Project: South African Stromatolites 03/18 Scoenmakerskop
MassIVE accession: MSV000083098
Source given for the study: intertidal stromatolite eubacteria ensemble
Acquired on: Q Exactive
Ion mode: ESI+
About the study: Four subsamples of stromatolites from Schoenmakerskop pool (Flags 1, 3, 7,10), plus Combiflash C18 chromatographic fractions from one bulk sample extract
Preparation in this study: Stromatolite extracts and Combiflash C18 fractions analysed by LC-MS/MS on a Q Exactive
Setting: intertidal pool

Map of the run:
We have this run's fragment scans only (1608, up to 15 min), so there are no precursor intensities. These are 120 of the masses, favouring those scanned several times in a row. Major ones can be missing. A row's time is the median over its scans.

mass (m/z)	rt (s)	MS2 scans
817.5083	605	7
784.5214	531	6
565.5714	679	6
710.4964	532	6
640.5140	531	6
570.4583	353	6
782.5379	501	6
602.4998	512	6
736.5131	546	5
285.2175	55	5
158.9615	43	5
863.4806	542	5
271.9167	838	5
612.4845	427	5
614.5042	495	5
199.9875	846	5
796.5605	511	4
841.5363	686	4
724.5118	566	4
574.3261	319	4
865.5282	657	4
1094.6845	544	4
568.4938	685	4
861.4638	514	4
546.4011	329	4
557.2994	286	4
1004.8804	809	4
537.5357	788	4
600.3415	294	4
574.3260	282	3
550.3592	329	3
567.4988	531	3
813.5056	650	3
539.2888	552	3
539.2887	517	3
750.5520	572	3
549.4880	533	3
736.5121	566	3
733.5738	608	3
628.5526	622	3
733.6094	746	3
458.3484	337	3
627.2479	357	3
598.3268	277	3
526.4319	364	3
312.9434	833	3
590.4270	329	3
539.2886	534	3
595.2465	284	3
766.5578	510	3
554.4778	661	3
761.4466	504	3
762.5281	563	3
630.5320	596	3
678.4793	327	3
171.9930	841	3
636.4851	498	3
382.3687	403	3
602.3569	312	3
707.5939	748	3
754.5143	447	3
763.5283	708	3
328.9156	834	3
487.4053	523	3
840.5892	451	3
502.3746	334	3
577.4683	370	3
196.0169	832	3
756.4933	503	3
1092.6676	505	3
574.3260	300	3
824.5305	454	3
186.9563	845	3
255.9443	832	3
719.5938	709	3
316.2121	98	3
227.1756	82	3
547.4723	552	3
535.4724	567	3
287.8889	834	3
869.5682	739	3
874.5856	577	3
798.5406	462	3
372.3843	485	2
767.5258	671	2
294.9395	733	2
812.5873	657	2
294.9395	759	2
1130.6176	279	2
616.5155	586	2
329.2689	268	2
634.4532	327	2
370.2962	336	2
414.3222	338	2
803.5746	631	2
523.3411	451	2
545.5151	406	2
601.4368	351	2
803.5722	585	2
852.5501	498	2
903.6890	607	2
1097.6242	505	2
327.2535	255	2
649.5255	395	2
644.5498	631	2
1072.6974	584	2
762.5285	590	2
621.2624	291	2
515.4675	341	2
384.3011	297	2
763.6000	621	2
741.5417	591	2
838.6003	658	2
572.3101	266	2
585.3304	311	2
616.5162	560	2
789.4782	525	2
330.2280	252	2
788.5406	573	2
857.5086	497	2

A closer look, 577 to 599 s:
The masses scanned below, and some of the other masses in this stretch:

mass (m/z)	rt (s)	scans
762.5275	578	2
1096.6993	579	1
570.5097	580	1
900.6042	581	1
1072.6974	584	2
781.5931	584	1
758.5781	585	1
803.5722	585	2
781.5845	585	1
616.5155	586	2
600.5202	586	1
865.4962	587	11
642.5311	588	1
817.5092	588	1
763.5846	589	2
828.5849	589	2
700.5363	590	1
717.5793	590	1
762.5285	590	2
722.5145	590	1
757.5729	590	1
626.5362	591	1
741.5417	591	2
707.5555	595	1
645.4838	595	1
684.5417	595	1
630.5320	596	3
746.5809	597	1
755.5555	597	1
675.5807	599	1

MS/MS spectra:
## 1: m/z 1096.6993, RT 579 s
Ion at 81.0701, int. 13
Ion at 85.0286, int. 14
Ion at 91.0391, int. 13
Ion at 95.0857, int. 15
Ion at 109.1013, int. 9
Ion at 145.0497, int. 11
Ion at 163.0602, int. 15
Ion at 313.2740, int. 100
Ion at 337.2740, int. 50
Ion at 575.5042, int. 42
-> Fragments with one fitting formula: 109.1013 C8H13+, 95.0857 C7H11+, 91.0391 C3H7O3+, 85.0286 C4H5O2+, 81.0701 C6H9+. No confident formula. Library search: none.

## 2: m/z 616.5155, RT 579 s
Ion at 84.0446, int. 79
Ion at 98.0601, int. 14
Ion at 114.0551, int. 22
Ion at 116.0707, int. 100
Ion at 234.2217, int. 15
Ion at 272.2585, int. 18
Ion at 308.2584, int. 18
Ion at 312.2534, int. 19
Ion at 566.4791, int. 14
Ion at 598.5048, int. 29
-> Likely formula C35H69NO7 ([M+H]+, ion C35H70NO7+). Estimated probability 0.85.
Annotated peaks: m/z 84.0446 C4H6NO+; m/z 98.0601 C5H8NO+; m/z 114.0551 C5H8NO2+; m/z 116.0707 C5H10NO2+; m/z 234.2217 C16H28N+; m/z 272.2585 C16H34NO2+; m/z 308.2584 C19H34NO2+; m/z 312.2534 C18H34NO3+; m/z 566.4791 C34H64NO5+; m/z 598.5048 C35H68NO6+ (loss of H2O)

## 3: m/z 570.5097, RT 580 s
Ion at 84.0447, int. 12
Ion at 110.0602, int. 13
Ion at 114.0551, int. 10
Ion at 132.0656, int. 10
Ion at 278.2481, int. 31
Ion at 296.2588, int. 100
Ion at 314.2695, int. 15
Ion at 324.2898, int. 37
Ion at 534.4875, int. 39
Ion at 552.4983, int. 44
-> A weak lead: Cer 34:1;O4, C34H67NO5, [M+H]+. Estimated probability 0.81.
Annotated peaks: m/z 84.0447 C4H6NO+; m/z 110.0602 C6H8NO+; m/z 114.0551 C5H8NO2+; m/z 132.0656 C5H10NO3+; m/z 278.2481 C18H32NO+; m/z 296.2588 C18H34NO2+; m/z 314.2695 C18H36NO3+; m/z 324.2898 C20H38NO2+; m/z 534.4875 C34H64NO3+ (loss of 2 H2O); m/z 552.4983 C34H66NO4+ (loss of H2O)

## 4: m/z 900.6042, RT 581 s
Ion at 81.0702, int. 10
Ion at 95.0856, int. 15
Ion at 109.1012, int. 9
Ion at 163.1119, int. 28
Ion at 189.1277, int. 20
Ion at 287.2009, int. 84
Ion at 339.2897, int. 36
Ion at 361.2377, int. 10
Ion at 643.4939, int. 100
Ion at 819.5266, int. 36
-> Fragments with one fitting formula: 163.1119 C11H15O+, 109.1012 C8H13+, 95.0856 C7H11+, 81.0702 C6H9+. No confident formula. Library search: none.

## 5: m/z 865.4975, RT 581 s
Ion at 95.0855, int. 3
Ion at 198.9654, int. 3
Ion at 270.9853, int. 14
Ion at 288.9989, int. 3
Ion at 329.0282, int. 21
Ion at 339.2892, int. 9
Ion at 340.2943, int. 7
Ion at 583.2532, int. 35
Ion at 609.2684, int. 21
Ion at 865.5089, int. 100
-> Fragments with one fitting formula: 95.0855 C7H11+. No confident formula. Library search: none.

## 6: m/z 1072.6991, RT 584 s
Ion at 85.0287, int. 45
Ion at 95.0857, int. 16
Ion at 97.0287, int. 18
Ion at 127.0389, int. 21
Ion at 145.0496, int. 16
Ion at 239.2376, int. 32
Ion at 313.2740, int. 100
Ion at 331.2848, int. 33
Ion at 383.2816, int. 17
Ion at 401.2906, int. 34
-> Fragments with one fitting formula: 127.0389 C6H7O3+, 97.0287 C5H5O2+, 95.0857 C7H11+, 85.0287 C4H5O2+. No confident formula. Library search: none.

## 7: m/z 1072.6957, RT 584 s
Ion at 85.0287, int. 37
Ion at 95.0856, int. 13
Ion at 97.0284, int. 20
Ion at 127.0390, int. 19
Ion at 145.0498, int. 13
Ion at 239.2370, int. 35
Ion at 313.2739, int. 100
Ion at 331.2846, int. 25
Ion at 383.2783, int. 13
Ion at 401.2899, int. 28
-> Fragments with one fitting formula: 145.0498 C6H9O4+, 127.0390 C6H7O3+, 97.0284 C5H5O2+, 95.0856 C7H11+, 85.0287 C4H5O2+. No confident formula. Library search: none.

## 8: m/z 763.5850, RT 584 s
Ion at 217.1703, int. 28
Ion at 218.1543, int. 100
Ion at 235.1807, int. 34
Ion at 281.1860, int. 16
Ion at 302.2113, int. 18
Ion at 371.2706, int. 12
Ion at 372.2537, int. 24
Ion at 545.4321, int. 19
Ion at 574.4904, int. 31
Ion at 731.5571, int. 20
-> Likely formula C44H78N2O8 ([M+H]+, ion C44H79N2O8+). Estimated probability 0.77.
Annotated peaks: m/z 217.1703 C14H21N2+; m/z 218.1543 C14H20NO+; m/z 235.1807 C14H23N2O+; m/z 281.1860 C15H25N2O3+; m/z 302.2113 C19H28NO2+; m/z 371.2706 C23H35N2O2+; m/z 372.2537 C23H34NO3+; m/z 545.4321 C33H57N2O4+; m/z 731.5571 C43H75N2O7+ (loss of CH4O)

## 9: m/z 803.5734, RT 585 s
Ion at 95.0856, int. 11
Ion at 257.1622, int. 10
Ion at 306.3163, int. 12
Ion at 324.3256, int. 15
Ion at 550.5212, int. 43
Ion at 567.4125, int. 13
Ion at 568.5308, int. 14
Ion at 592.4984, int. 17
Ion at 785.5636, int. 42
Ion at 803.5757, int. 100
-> Mass differences fit H2O to 785.5636. Fragments with one fitting formula: 95.0856 C7H11+. No confident formula. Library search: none.

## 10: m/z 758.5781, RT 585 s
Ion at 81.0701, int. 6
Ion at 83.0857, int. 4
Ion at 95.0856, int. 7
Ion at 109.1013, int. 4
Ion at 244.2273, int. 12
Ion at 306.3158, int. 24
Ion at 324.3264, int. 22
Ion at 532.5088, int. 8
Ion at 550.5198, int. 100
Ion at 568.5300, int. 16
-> Level 4: C42H79NO10 | [M+H]+.
Annotated peaks: m/z 81.0701 C6H9+; m/z 83.0857 C6H11+; m/z 95.0856 C7H11+; m/z 244.2273 C14H30NO2+; m/z 306.3158 C21H40N+; m/z 324.3264 C21H42NO+; m/z 532.5088 C35H66NO2+; m/z 550.5198 C35H68NO3+; m/z 568.5300 C35H70NO4+

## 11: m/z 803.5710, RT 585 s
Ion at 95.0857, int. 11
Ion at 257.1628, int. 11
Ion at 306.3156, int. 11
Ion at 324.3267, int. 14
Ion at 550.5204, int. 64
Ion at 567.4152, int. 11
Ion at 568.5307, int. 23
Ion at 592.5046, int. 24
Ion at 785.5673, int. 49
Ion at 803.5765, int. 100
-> Fragments with one fitting formula: 95.0857 C7H11+. No confident formula. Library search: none.

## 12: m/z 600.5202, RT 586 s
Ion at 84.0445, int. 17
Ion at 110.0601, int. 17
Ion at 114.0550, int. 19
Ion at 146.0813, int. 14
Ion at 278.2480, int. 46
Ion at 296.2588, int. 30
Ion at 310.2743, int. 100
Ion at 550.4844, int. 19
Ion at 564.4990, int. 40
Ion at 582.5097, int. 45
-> A weak lead: Cer 35:1;O5, C35H69NO6, [M+H]+. Estimated probability 0.55.
Annotated peaks: m/z 84.0445 C4H6NO+; m/z 110.0601 C6H8NO+; m/z 114.0550 C5H8NO2+; m/z 146.0813 C6H12NO3+; m/z 278.2480 C18H32NO+; m/z 296.2588 C18H34NO2+; m/z 310.2743 C19H36NO2+; m/z 550.4844 C34H64NO4+; m/z 564.4990 C35H66NO4+ (loss of 2 H2O); m/z 582.5097 C35H68NO5+ (loss of H2O)

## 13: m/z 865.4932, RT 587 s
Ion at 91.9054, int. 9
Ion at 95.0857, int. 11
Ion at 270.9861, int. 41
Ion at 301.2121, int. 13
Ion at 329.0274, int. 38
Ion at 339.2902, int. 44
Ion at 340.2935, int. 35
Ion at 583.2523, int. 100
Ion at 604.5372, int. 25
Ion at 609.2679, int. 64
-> Fragments with one fitting formula: 95.0857 C7H11+. No confident formula. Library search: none.

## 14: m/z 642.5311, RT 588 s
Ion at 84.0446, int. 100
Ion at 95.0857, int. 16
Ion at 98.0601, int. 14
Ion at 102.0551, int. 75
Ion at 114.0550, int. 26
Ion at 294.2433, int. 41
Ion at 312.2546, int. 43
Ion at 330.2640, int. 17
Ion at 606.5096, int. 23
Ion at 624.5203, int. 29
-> Composition C37H72NO7+; not identified further. Estimated probability 0.98.
Annotated peaks: m/z 84.0446 C4H6NO+; m/z 95.0857 C7H11+; m/z 98.0601 C5H8NO+; m/z 102.0551 C4H8NO2+; m/z 114.0550 C5H8NO2+; m/z 294.2433 C18H32NO2+; m/z 312.2546 C18H34NO3+; m/z 330.2640 C18H36NO4+; m/z 606.5096 C37H68NO5+ (loss of 2 H2O); m/z 624.5203 C37H70NO6+ (loss of H2O)

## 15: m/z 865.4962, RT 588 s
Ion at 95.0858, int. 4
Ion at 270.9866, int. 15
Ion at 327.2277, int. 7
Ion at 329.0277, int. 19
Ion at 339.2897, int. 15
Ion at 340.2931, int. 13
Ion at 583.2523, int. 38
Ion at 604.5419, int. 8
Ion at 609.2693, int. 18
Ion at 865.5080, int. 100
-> Fragments with one fitting formula: 95.0858 C7H11+. No confident formula. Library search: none.

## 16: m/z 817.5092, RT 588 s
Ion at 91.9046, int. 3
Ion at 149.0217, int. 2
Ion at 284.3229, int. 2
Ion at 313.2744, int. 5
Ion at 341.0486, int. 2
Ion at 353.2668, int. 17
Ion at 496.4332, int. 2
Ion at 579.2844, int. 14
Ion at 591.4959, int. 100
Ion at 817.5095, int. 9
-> A weak lead: SQDG 32:0, C41H78O12S, [M+Na]+. Estimated probability 0.57.
Annotated peaks: m/z 313.2744 C19H37O3+; m/z 353.2668 C19H38NaO4+; m/z 817.5095 precursor

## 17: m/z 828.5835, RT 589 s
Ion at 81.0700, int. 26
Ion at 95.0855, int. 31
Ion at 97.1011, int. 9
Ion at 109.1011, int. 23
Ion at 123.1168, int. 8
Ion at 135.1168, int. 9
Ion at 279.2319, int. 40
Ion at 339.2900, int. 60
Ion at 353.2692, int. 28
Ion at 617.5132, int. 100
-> Fragments with one fitting formula: 135.1168 C10H15+, 123.1168 C9H15+, 109.1011 C8H13+, 97.1011 C7H13+, 95.0855 C7H11+, 81.0700 C6H9+. No confident formula. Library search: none.

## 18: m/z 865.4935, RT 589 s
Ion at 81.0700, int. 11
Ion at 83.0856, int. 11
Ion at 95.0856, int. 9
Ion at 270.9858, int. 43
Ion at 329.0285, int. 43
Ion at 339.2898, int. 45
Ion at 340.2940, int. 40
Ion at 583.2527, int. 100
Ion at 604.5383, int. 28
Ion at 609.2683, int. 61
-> Fragments with one fitting formula: 95.0856 C7H11+, 83.0856 C6H11+, 81.0700 C6H9+. No confident formula. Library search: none.

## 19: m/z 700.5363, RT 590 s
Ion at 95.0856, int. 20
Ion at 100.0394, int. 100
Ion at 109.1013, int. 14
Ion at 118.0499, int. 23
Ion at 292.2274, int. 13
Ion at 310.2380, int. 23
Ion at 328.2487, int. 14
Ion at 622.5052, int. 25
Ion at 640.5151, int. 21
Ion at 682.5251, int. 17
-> Likely formula C39H73NO9 ([M+H]+, ion C39H74NO9+). Estimated probability 0.76.
Annotated peaks: m/z 95.0856 C7H11+; m/z 100.0394 C4H6NO2+; m/z 109.1013 C8H13+; m/z 118.0499 C4H8NO3+; m/z 292.2274 C18H30NO2+; m/z 310.2380 C18H32NO3+; m/z 328.2487 C18H34NO4+; m/z 622.5052 C37H68NO6+ (loss of C2H6O3); m/z 640.5151 C37H70NO7+ (loss of C2H4O2); m/z 682.5251 C39H72NO8+ (loss of H2O)

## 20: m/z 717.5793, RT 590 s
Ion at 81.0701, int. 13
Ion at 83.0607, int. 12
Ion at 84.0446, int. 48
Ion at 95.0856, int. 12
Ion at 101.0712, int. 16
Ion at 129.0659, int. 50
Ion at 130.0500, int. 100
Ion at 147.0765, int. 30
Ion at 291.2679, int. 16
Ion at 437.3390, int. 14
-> Fragments with one fitting formula: 147.0765 C5H11N2O3+, 130.0500 C5H8NO3+, 129.0659 C5H9N2O2+, 101.0712 C4H9N2O+, 95.0856 C7H11+, 84.0446 C4H6NO+, 83.0607 C4H7N2+, 81.0701 C6H9+. Possible markers: 84.0446 (glutamate or glutamine fragment). No confident formula. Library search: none.

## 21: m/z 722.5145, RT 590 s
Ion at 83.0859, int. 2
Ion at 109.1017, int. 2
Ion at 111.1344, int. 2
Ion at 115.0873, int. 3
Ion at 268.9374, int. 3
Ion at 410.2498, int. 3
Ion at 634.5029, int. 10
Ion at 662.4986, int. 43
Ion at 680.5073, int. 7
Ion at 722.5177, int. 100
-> Fragments with one fitting formula: 115.0873 C5H11N2O+, 109.1017 C8H13+, 83.0859 C6H11+. No confident formula. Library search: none.

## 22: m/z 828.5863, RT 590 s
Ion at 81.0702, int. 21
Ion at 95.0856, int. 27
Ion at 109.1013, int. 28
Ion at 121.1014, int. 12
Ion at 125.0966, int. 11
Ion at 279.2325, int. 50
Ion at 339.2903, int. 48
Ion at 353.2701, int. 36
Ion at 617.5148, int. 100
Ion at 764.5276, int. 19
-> Fragments with one fitting formula: 125.0966 C8H13O+, 121.1014 C9H13+, 109.1013 C8H13+, 95.0856 C7H11+, 81.0702 C6H9+. No confident formula. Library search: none.

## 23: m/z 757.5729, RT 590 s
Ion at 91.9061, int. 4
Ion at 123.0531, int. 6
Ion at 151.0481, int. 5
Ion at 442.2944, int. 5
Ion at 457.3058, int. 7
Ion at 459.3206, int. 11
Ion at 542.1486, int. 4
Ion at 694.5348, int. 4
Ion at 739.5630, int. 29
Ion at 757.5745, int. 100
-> Mass differences fit H2O to 739.5630. Tentative formulas, best first: C45H77N2O7+ 0.44. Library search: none.

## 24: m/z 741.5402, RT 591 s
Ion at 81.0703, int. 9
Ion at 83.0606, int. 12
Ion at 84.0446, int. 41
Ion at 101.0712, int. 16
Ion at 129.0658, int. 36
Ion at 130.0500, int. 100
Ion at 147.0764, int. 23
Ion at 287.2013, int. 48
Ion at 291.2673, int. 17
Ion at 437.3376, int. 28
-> Ion formula probably C44H73N2O7+. Estimated probability 0.63.
Annotated peaks: m/z 81.0703 C6H9+; m/z 83.0606 C4H7N2+; m/z 84.0446 C4H6NO+; m/z 101.0712 C4H9N2O+; m/z 129.0658 C5H9N2O2+; m/z 130.0500 C5H8NO3+; m/z 147.0764 C5H11N2O3+; m/z 287.2013 C19H27O2+; m/z 437.3376 C25H45N2O4+

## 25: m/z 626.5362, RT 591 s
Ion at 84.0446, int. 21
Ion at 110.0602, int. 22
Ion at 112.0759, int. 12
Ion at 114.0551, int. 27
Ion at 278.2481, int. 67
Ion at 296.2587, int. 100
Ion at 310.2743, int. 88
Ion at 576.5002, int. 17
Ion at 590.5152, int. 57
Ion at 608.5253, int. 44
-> Composition C37H72NO6+; not identified further. Estimated probability 0.98.
Annotated peaks: m/z 84.0446 C4H6NO+; m/z 110.0602 C6H8NO+; m/z 112.0759 C6H10NO+; m/z 114.0551 C5H8NO2+; m/z 278.2481 C18H32NO+; m/z 296.2587 C18H34NO2+; m/z 310.2743 C19H36NO2+; m/z 576.5002 C36H66NO4+; m/z 590.5152 C37H68NO4+ (loss of 2 H2O); m/z 608.5253 C37H70NO5+ (loss of H2O)

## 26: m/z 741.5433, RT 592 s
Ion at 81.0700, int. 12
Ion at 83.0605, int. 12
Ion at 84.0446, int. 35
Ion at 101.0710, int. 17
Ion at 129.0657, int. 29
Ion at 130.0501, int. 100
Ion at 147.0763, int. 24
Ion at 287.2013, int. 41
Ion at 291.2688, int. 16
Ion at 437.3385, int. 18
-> Ion formula probably C44H73N2O7+. Estimated probability 0.63.
Annotated peaks: m/z 81.0700 C6H9+; m/z 83.0605 C4H7N2+; m/z 84.0446 C4H6NO+; m/z 101.0710 C4H9N2O+; m/z 129.0657 C5H9N2O2+; m/z 130.0501 C5H8NO3+; m/z 147.0763 C5H11N2O3+; m/z 287.2013 C19H27O2+; m/z 291.2688 C20H35O+; m/z 437.3385 C25H45N2O4+

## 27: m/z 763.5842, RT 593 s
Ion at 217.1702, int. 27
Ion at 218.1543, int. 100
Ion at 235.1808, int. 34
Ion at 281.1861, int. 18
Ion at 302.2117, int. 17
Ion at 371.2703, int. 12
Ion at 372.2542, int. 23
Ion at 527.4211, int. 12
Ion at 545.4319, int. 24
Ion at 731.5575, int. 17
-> Likely formula C44H78N2O8 ([M+H]+, ion C44H79N2O8+). Estimated probability 0.78.
Annotated peaks: m/z 217.1702 C14H21N2+; m/z 218.1543 C14H20NO+; m/z 235.1808 C14H23N2O+; m/z 281.1861 C15H25N2O3+; m/z 302.2117 C19H28NO2+; m/z 371.2703 C23H35N2O2+; m/z 372.2542 C23H34NO3+; m/z 527.4211 C33H55N2O3+; m/z 545.4319 C33H57N2O4+; m/z 731.5575 C43H75N2O7+ (loss of CH4O)

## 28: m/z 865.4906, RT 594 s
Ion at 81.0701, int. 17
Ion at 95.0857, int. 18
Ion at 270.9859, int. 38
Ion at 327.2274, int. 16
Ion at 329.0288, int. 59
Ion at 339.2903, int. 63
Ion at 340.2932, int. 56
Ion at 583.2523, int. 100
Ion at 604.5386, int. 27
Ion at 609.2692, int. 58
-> Fragments with one fitting formula: 95.0857 C7H11+, 81.0701 C6H9+. No confident formula. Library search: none.

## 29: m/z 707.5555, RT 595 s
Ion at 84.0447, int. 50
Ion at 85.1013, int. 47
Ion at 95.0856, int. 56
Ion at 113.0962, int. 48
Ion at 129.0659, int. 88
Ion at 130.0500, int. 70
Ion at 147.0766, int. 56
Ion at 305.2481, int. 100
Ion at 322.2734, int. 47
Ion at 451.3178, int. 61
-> Fragments with one fitting formula: 147.0766 C5H11N2O3+, 130.0500 C5H8NO3+, 129.0659 C5H9N2O2+, 113.0962 C7H13O+, 95.0856 C7H11+, 85.1013 C6H13+, 84.0447 C4H6NO+. Possible markers: 84.0447 (glutamate or glutamine fragment). No confident formula. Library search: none.

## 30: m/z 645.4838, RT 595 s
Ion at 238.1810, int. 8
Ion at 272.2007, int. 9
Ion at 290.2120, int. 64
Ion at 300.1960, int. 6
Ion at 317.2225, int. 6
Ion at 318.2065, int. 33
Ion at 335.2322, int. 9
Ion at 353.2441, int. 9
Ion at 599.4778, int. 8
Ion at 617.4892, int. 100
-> Mass differences fit CO to 617.4892. Tentative formulas, best first: C38H65N2O6+ 0.86. Top candidate: [M+H]+ of C38H64N2O6. If C38H65N2O6+: assigned ions: 617.4892 C37H65N2O5+, 599.4778 C37H63N2O4+, 353.2441 C19H33N2O4+, 335.2322 C19H31N2O3+, 318.2065 C19H28NO3+, 317.2225 C19H29N2O2+, 300.1960 C19H26NO2+, 290.2120 C18H28NO2+, 272.2007 C18H26NO+, 238.1810 C14H24NO2+. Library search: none.

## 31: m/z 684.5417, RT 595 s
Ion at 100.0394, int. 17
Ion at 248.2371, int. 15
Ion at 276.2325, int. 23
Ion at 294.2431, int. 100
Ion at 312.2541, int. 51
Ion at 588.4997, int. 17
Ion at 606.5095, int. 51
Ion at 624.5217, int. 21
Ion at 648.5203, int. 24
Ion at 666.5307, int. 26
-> Likely formula C39H73NO8 ([M+H]+, ion C39H74NO8+). Estimated probability 0.85.
Annotated peaks: m/z 100.0394 C4H6NO2+; m/z 248.2371 C17H30N+; m/z 276.2325 C18H30NO+; m/z 294.2431 C18H32NO2+; m/z 312.2541 C18H34NO3+; m/z 588.4997 C37H66NO4+; m/z 606.5095 C37H68NO5+ (loss of C2H6O3); m/z 624.5217 C37H70NO6+ (loss of C2H4O2); m/z 648.5203 C39H70NO6+ (loss of 2 H2O); m/z 666.5307 C39H72NO7+ (loss of H2O)

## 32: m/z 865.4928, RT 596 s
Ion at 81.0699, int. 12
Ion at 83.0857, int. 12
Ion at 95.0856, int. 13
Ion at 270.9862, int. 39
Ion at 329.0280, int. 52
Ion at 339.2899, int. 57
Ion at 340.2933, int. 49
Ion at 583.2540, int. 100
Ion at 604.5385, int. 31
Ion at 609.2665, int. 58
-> Fragments with one fitting formula: 95.0856 C7H11+, 83.0857 C6H11+, 81.0699 C6H9+. No confident formula. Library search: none.

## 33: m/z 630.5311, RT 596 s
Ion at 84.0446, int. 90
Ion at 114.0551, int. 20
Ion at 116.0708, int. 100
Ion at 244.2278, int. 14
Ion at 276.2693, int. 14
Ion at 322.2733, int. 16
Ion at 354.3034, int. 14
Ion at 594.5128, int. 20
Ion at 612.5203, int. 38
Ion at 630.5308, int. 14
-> Composition C36H72NO7+; not identified further. Estimated probability 0.96.
Annotated peaks: m/z 84.0446 C4H6NO+; m/z 114.0551 C5H8NO2+; m/z 116.0708 C5H10NO2+; m/z 244.2278 C14H30NO2+; m/z 276.2693 C19H34N+; m/z 322.2733 C20H36NO2+; m/z 594.5128 C36H68NO5+ (loss of 2 H2O); m/z 612.5203 C36H70NO6+ (loss of H2O); m/z 630.5308 precursor

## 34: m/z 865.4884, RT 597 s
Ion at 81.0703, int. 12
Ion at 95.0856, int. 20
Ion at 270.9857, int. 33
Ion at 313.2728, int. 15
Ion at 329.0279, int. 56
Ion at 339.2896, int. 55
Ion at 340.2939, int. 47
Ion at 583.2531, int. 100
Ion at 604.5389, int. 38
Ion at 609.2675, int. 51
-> Fragments with one fitting formula: 95.0856 C7H11+, 81.0703 C6H9+. No confident formula. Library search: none.

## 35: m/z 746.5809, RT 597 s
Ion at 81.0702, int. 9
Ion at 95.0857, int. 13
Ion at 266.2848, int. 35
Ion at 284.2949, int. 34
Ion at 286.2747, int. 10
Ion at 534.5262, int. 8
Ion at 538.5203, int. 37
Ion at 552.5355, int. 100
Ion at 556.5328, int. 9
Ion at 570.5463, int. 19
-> Fragments with one fitting formula: 95.0857 C7H11+, 81.0702 C6H9+. Tentative formulas, best first: C41H80NO10+ 0.32. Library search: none.

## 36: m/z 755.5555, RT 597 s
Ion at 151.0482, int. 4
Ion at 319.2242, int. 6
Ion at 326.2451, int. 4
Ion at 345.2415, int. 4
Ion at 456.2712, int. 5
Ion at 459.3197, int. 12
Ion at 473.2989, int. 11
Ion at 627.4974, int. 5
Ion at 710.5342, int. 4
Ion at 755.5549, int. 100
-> Mass differences fit CH3NO to 710.5342. Tentative formulas, best first: C40H75N4O9+ 0.17. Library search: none.

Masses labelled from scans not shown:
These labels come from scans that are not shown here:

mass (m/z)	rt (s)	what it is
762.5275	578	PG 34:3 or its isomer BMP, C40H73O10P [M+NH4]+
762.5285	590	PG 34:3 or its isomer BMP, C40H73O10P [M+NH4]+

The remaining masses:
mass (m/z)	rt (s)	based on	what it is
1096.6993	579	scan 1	unknown
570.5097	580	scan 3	tentatively Cer 34:1;O4, C34H67NO5 [M+H]+
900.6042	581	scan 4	unknown
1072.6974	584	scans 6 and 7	unknown
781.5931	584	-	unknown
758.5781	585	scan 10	probably C42H79NO10 [M+H]+
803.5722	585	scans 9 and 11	unknown
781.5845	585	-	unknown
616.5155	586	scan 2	probably C35H69NO7 [M+H]+
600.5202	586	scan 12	tentatively Cer 35:1;O5, C35H69NO6 [M+H]+
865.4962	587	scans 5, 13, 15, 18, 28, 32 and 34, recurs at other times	unknown (perhaps background, or a peak's tail)
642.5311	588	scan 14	C37H72NO7+
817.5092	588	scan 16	tentatively SQDG 32:0, C41H78O12S [M+Na]+
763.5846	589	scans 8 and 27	probably C44H78N2O8 [M+H]+
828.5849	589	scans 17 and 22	unknown
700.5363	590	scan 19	probably C39H73NO9 [M+H]+
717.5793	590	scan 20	unknown
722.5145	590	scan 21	unknown
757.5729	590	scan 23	unknown
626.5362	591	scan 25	C37H72NO6+
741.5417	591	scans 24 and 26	tentatively C44H73N2O7+
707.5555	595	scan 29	unknown
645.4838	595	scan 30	unknown
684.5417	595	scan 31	probably C39H73NO8 [M+H]+
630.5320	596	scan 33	C36H72NO7+
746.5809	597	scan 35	unknown
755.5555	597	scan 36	unknown
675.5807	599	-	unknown